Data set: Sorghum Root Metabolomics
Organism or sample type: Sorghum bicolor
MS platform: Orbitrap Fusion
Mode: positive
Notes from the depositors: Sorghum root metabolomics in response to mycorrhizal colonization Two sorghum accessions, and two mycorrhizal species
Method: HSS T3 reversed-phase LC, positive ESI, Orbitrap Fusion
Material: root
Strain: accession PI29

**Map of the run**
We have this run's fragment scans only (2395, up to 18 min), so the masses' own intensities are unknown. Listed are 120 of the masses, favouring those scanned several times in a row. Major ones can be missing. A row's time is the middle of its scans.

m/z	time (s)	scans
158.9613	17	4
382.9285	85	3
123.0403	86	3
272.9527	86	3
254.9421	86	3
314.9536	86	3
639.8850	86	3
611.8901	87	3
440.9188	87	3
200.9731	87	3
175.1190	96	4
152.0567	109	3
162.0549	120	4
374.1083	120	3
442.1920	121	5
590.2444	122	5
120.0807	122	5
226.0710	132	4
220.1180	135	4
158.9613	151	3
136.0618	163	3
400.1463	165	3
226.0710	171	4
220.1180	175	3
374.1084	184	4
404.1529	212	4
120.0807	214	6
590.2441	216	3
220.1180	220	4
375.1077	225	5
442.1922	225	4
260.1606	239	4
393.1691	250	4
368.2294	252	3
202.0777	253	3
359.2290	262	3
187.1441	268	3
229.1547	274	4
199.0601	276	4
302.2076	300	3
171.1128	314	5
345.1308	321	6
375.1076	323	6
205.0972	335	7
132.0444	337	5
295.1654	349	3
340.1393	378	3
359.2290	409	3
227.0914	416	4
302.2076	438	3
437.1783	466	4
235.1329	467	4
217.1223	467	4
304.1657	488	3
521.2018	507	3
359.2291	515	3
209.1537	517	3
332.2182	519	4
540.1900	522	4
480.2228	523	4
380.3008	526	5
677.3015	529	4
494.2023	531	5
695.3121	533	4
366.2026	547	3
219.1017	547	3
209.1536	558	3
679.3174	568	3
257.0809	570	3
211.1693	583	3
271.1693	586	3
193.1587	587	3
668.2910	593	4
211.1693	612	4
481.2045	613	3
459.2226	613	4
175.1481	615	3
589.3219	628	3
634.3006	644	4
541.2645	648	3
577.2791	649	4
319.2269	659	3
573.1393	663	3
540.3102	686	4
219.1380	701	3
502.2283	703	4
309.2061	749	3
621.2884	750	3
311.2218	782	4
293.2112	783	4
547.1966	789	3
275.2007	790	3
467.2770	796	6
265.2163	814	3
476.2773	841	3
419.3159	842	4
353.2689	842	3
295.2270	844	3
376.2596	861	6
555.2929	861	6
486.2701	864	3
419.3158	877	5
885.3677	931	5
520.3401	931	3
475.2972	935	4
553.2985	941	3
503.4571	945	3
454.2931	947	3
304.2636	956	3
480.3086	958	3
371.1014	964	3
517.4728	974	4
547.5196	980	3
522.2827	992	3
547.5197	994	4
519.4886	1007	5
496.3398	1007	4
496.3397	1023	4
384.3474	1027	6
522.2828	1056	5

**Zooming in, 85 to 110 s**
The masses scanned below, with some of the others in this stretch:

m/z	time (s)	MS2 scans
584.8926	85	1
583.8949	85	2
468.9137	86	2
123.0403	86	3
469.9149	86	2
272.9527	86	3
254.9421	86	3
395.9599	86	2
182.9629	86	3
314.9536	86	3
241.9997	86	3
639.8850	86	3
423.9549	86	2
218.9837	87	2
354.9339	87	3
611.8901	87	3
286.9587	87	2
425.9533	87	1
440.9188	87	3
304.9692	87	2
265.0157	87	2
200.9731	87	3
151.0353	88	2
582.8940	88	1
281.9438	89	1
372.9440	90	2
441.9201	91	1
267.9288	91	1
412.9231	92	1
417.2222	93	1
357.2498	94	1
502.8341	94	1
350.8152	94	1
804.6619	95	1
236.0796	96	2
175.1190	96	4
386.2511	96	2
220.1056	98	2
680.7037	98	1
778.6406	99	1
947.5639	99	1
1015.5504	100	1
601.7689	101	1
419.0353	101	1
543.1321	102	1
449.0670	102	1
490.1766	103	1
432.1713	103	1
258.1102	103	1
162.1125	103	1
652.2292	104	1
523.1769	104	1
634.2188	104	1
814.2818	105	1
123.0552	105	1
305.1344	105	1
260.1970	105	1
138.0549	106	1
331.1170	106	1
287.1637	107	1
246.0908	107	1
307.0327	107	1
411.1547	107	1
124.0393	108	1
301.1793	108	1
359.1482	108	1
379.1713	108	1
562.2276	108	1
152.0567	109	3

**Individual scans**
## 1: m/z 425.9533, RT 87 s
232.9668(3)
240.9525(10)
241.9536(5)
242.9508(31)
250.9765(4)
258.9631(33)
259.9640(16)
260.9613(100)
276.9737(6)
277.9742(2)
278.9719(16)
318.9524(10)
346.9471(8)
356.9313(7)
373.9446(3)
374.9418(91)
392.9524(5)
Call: Reads as inorganic or metal-containing ion. Confidence 0.80.

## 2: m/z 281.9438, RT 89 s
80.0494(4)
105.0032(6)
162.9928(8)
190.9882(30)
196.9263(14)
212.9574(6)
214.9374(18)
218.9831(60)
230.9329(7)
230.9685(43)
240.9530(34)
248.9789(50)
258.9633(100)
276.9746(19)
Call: Reads as inorganic or metal-containing ion. Confidence 0.65.

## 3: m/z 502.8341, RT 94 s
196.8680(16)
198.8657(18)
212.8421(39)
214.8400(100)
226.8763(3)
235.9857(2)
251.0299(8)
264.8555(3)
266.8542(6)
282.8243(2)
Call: Reads as inorganic or metal-containing ion. Confidence 0.65.

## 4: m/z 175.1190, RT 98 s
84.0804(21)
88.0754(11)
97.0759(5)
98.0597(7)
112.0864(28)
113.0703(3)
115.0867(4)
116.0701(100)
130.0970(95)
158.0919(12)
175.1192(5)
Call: C6H14N4O2, seen as [M+H]+; assigned to Arginine, NC(N)=NCCCC(N)C(=O)O. Confidence 0.91. Class: Carboxylic acids and derivatives.
Peaks:
- 84.0804: C5H10N+ loss of CH5N3O2
- 88.0754: C4H10NO+ loss of C2H5N3O
- 97.0759: C5H9N2+ loss of CH6N2O2
- 98.0597: C5H8NO+ loss of CH7N3O
- 112.0864: C5H10N3+ loss of CH5NO2
- 115.0867: C5H11N2O+ loss of CH4N2O
- 116.0701: C5H10NO2+ loss of CH5N3
- 130.0970: C5H12N3O+ loss of CH3NO
- 158.0919: C6H12N3O2+ loss of NH3
- 175.1192: precursor
Candidates for C6H14N4O2 [M+H]+, with the chance of each:
- Arginine, NC(N)=NCCCC(N)C(=O)O 0.91
- other 0.09

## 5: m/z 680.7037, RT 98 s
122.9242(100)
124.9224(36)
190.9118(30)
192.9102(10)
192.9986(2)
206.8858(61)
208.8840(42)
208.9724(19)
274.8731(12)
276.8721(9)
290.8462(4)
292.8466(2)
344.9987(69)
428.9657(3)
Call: Reads as inorganic or metal-containing ion. Confidence 0.80.

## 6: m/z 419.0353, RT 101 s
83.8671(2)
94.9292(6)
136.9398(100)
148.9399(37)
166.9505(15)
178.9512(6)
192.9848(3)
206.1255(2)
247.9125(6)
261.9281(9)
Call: Reads as inorganic or metal-containing ion. Confidence 0.80.

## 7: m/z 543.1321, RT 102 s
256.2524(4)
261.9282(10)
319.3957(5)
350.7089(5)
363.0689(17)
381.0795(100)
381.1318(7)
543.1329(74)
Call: Best ion formula, uncertain: C21H28NaO15+. Confidence 0.71.
Peaks:
- 381.0795: C17H17O10+
- 543.1329: precursor

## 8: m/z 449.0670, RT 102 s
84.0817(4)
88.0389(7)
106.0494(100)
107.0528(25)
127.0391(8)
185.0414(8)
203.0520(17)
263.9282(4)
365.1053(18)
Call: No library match. No formula scored well. Small ions: 106.0494 C3H8NO3+, 88.0389 C3H6NO2+.

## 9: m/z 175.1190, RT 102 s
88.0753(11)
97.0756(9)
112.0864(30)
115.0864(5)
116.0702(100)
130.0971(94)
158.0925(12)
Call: C6H14N4O2, seen as [M+H]+; assigned to Arginine, NC(N)=NCCCC(N)C(=O)O. Confidence 0.91. Class: Carboxylic acids and derivatives.
Peaks:
- 88.0753: C4H10NO+ loss of C2H5N3O
- 97.0756: C5H9N2+ loss of CH6N2O2
- 112.0864: C5H10N3+ loss of CH5NO2
- 115.0864: C5H11N2O+ loss of CH4N2O
- 116.0702: C5H10NO2+ loss of CH5N3
- 130.0971: C5H12N3O+ loss of CH3NO
- 158.0925: C6H12N3O2+ loss of NH3
Candidates for C6H14N4O2 [M+H]+, with the chance of each:
- Arginine, NC(N)=NCCCC(N)C(=O)O 0.91
- other 0.09

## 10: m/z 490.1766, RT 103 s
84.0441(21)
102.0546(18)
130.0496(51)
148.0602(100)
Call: Likely magnesium adduct ion: MgC17H30N4O11+. Confidence 0.56.

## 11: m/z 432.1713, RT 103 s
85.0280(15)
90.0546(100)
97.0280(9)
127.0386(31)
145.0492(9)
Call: Best ion formula, uncertain: C15H30NO13+. Another ion of the same compound would help confirm this. Confidence 0.80.
Peaks:
- 85.0280: C4H5O2+
- 90.0546: C3H8NO2+
- 97.0280: C5H5O2+
- 127.0386: C6H7O3+
- 145.0492: C6H9O4+

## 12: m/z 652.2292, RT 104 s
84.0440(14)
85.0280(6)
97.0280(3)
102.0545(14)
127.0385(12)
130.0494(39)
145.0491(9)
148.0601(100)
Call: Best ion formula, uncertain: C23H42NO20+. Another ion of the same compound would help confirm this. Confidence 0.78.
Peaks:
- 84.0440: C4H6NO+
- 85.0280: C4H5O2+
- 102.0545: C4H8NO2+
- 127.0385: C6H7O3+
- 130.0494: C5H8NO3+
- 145.0491: C6H9O4+
- 148.0601: C5H10NO4+

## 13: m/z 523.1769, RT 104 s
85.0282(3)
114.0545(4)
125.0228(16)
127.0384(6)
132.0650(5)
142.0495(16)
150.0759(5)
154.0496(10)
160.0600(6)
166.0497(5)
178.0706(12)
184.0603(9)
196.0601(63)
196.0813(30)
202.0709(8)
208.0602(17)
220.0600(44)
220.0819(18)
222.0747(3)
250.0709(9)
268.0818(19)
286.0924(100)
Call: Best ion formula, uncertain: C20H31N2O14+. Confidence 0.55.
Peaks:
- 125.0228: C6H5O3+
- 127.0384: C6H7O3+
- 132.0650: C5H10NO3+
- 142.0495: C6H8NO3+
- 150.0759: C5H12NO4+
- 154.0496: C7H8NO3+
- 160.0600: C6H10NO4+
- 166.0497: C8H8NO3+
- 178.0706: C6H12NO5+
- 184.0603: C8H10NO4+
- 196.0601: C9H10NO4+
- 196.0813: C6H14NO6+
- 202.0709: C8H12NO5+
- 208.0602: C10H10NO4+
- 220.0600: C11H10NO4+
- 220.0819: C8H14NO6+
- 250.0709: C12H12NO5+

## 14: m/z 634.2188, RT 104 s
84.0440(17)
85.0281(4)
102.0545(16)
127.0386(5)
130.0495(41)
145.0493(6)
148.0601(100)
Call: Best ion formula, uncertain: C23H40NO19+. Confidence 0.79. Class: Carboxylic acids and derivatives.
Peaks:
- 84.0440: C4H6NO+
- 102.0545: C4H8NO2+
- 127.0386: C6H7O3+
- 130.0495: C5H8NO3+
- 145.0493: C6H9O4+
- 148.0601: C5H10NO4+

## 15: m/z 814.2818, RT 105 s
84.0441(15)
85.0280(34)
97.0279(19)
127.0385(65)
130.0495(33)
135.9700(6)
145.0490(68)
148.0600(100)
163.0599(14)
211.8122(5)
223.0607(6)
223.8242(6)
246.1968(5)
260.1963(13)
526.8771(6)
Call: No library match. No formula scored well. Small ions: 163.0599 C6H11O5+, 148.0600 C5H10NO4+, 145.0490 C6H9O4+, 130.0495 C5H8NO3+, 127.0385 C6H7O3+, 97.0279 C5H5O2+, 85.0280 C4H5O2+, 84.0441 C4H6NO+.

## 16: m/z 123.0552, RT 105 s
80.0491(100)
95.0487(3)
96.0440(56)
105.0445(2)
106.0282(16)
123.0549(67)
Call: [M+H]+ of C6H6N2O, probably Nicotinamide, NC(=O)c1cccnc1. Confidence 0.88. Class: Pyridines and derivatives.
Peaks:
- 80.0491: C5H6N+ loss of HNCO
- 96.0440: C5H6NO+ loss of HCN
- 106.0282: C6H4NO+ loss of NH3
- 123.0549: precursor
Candidates for C6H6N2O [M+H]+, with the chance of each:
- Nicotinamide, NC(=O)c1cccnc1 0.88
- other 0.12

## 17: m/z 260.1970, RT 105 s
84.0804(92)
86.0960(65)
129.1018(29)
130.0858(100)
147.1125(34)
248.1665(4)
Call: Ion C12H26N3O3+, likely [M+H]+ of C12H25N3O3; structure open. Confidence 0.99. Class: Carboxylic acids and derivatives.
Peaks:
- 84.0804: C5H10N+
- 86.0960: C5H12N+
- 129.1018: C6H13N2O+
- 130.0858: C6H12NO2+
- 147.1125: C6H15N2O2+
Candidates for C12H25N3O3 [M+H]+, with the chance of each:
- isoleucyl-lysine, CCC(C)C(N)C(=O)NC(CCCCN)C(=O)O 0.20
- leucyllysine, CC(C)CC(N)C(=O)NC(CCCCN)C(=O)O 0.12
- other 0.68

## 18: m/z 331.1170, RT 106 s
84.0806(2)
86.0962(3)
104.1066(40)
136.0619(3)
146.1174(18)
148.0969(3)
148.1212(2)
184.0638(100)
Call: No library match. No formula scored well. Small ions: 146.1174 C7H16NO2+, 104.1066 C5H14NO+.

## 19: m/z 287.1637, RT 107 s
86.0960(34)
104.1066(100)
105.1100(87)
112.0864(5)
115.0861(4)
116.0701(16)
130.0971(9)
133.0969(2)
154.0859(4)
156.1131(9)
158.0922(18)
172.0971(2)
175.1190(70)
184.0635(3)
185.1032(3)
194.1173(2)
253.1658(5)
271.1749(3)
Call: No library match. No formula scored well. Small ions: 156.1131 C7H14N3O+, 130.0971 C5H12N3O+, 112.0864 C5H10N3+, 104.1066 C5H14NO+, 86.0960 C5H12N+.

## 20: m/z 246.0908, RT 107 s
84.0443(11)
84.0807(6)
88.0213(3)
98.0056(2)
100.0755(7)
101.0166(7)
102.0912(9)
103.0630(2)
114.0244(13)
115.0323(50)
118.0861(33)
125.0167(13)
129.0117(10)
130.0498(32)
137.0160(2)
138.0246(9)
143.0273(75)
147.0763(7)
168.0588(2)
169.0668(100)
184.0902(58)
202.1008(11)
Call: Ion C9H16N3O3S+, likely [M+H]+ of C9H15N3O3S; structure open. Confidence 0.83. Class: Carboxylic acids and derivatives.
Peaks:
- 84.0443: C4H6NO+
- 84.0807: C5H10N+
- 100.0755: C5H10NO+
- 101.0166: C3H5N2S+
- 102.0912: C5H12NO+
- 115.0323: C4H7N2S+
- 118.0861: C5H12NO2+
- 125.0167: C5H5N2S+
- 129.0117: C4H5N2OS+
- 130.0498: C5H8NO3+
- 143.0273: C5H7N2OS+
- 147.0763: C5H11N2O3+ loss of C4H5NS
- 184.0902: C8H14N3S+ loss of CH2O3
- 202.1008: C8H16N3OS+ loss of CO2
Candidates for C9H15N3O3S [M+H]+, with the chance of each:
- C[N+](C)(C)C(C(=O)[O-])C(O)c1c[nH]c(=S)[nH]1 0.53
- other 0.47

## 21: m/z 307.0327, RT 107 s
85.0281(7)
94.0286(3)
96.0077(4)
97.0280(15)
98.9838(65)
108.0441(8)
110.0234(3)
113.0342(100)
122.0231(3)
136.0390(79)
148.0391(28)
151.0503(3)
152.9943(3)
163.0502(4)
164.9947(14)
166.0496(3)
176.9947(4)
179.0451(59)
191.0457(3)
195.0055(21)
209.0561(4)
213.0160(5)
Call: Ion C9H12N2O8P+, likely [M+H]+ of C9H11N2O8P; structure open. Confidence 0.71.
Peaks:
- 85.0281: C4H5O2+
- 96.0077: C4H2NO2+
- 97.0280: C5H5O2+
- 98.9838: H4O4P+
- 108.0441: C6H6NO+
- 113.0342: C4H5N2O2+
- 136.0390: C7H6NO2+
- 148.0391: C8H6NO2+
- 163.0502: C8H7N2O2+
- 164.9947: C4H6O5P+
- 176.9947: C5H6O5P+
- 179.0451: C8H7N2O3+
- 195.0055: C5H8O6P+
- 213.0160: C5H10O7P+ loss of C4H2N2O
Candidates for C9H11N2O8P [M+H]+, with the chance of each:
- O=C1CC2OCC3OC(C4OP(=O)(O)OC34)N2C(=O)N1 0.11
- O=c1ccn2c(n1)OC1C(OP(=O)(O)O)C(CO)OC12 (in silico) 0.04
- other 0.85

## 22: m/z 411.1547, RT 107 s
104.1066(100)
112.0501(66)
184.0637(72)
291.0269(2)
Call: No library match. Candidate ion formulas, none certain: C14H27N4O8S+ 0.19. Small ions: 112.0501 C4H6N3O+, 104.1066 C5H14NO+.

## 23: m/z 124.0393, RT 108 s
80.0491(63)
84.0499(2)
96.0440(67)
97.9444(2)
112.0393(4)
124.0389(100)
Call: [M+H]+ of C6H5NO2; probably nicotinic acid, O=C(O)c1cccnc1 or a near isomer. Confidence 0.75. Class: Pyridines and derivatives.
Peaks:
- 80.0491: C5H6N+ loss of CO2
- 96.0440: C5H6NO+ loss of CO
- 124.0389: precursor
Candidates for C6H5NO2 [M+H]+, with the chance of each:
- nicotinic acid, O=C(O)c1cccnc1 0.37
- Isonicotinic acid, O=C(O)c1ccncc1 0.07
- 1,4-dihydrofuro[3,4-b]pyrrol-6-one, O=C1OCc2cc[nH]c21 0.03
- other 0.53

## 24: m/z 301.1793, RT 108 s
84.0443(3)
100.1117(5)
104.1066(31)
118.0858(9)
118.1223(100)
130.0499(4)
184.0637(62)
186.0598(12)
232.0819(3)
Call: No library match. No formula scored well. Small ions: 118.1223 C6H16NO+, 104.1066 C5H14NO+.

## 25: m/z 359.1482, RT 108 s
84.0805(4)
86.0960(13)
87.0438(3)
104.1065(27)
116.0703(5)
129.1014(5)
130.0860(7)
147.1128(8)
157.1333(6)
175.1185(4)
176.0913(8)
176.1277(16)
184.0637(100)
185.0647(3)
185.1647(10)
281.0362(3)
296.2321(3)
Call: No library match. No formula scored well. Small ions: 157.1333 C8H17N2O+, 147.1128 C6H15N2O2+, 130.0860 C6H12NO2+, 129.1014 C6H13N2O+, 104.1065 C5H14NO+, 86.0960 C5H12N+.

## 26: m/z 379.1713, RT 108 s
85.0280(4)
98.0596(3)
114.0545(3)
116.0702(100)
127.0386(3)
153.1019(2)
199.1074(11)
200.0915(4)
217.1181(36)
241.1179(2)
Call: Ion C15H27N2O9+, likely [M+H]+ of C15H26N2O9; structure open. Confidence 0.71.
Peaks:
- 116.0702: C5H10NO2+
- 199.1074: C9H15N2O3+
- 217.1181: C9H17N2O4+

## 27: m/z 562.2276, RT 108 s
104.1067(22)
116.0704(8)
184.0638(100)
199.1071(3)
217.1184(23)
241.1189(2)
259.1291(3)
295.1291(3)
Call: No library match. No formula scored well. Small ions: 116.0704 C5H10NO2+, 104.1067 C5H14NO+.

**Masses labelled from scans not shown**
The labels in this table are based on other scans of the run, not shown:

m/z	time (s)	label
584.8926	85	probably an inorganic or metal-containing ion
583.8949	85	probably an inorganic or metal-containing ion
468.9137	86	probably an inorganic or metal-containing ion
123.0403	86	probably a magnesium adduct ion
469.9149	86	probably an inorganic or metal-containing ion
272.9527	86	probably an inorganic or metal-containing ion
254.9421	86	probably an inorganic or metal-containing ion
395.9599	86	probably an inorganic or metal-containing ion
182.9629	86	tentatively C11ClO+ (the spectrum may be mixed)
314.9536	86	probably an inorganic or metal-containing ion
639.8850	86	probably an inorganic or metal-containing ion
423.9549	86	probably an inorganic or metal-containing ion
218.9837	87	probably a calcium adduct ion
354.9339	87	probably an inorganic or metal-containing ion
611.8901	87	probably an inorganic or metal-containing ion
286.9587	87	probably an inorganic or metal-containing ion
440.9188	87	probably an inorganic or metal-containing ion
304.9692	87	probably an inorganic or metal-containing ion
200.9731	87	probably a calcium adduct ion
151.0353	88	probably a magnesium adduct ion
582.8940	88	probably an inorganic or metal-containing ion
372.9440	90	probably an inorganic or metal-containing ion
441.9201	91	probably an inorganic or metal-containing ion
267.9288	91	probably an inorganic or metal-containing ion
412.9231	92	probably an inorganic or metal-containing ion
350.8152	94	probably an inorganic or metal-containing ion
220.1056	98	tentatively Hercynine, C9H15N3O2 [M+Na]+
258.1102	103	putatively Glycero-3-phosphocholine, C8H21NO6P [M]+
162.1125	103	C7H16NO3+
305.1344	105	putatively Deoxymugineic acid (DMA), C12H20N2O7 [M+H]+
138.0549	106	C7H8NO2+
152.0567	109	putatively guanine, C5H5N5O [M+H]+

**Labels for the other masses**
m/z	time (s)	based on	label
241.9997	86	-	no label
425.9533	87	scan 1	probably an inorganic or metal-containing ion
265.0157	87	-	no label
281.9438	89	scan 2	probably an inorganic or metal-containing ion
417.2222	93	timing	probably [2M+Na]+ of the molecule that gives 220.1056 (tentatively Hercynine)
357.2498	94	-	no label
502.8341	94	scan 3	probably an inorganic or metal-containing ion
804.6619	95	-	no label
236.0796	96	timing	probably [M+K]+ of the molecule that gives 220.1056 (tentatively Hercynine)
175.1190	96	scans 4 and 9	Arginine, C6H14N4O2 [M+H]+
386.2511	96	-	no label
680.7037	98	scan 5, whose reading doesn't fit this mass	no label
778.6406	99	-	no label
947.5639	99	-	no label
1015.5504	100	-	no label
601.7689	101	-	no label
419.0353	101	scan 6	probably an inorganic or metal-containing ion
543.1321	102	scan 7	tentatively C21H28NaO15+
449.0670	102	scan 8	no label
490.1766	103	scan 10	probably a magnesium adduct ion
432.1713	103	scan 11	tentatively C15H30NO13+
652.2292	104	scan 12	tentatively C23H42NO20+
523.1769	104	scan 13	tentatively C20H31N2O14+
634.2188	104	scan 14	tentatively C23H40NO19+
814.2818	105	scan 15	no label
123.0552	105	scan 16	likely Nicotinamide, C6H6N2O [M+H]+
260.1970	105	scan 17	probably C12H25N3O3 [M+H]+
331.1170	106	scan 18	no label
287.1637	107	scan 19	no label
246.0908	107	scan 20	probably C9H15N3O3S [M+H]+
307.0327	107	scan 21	probably C9H11N2O8P [M+H]+
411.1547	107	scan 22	no label
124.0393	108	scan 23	likely nicotinic acid or an isomer, C6H5NO2 [M+H]+
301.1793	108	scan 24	no label
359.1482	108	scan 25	no label
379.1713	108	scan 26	probably C15H26N2O9 [M+H]+
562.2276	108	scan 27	no label

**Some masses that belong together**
- At 98 s, 3 masses probably come from one molecule, tentatively Hercynine (C9H15N3O2): 220.1056 [M+Na]+, 236.0796 [M+K]+ and 417.2222 [2M+Na]+.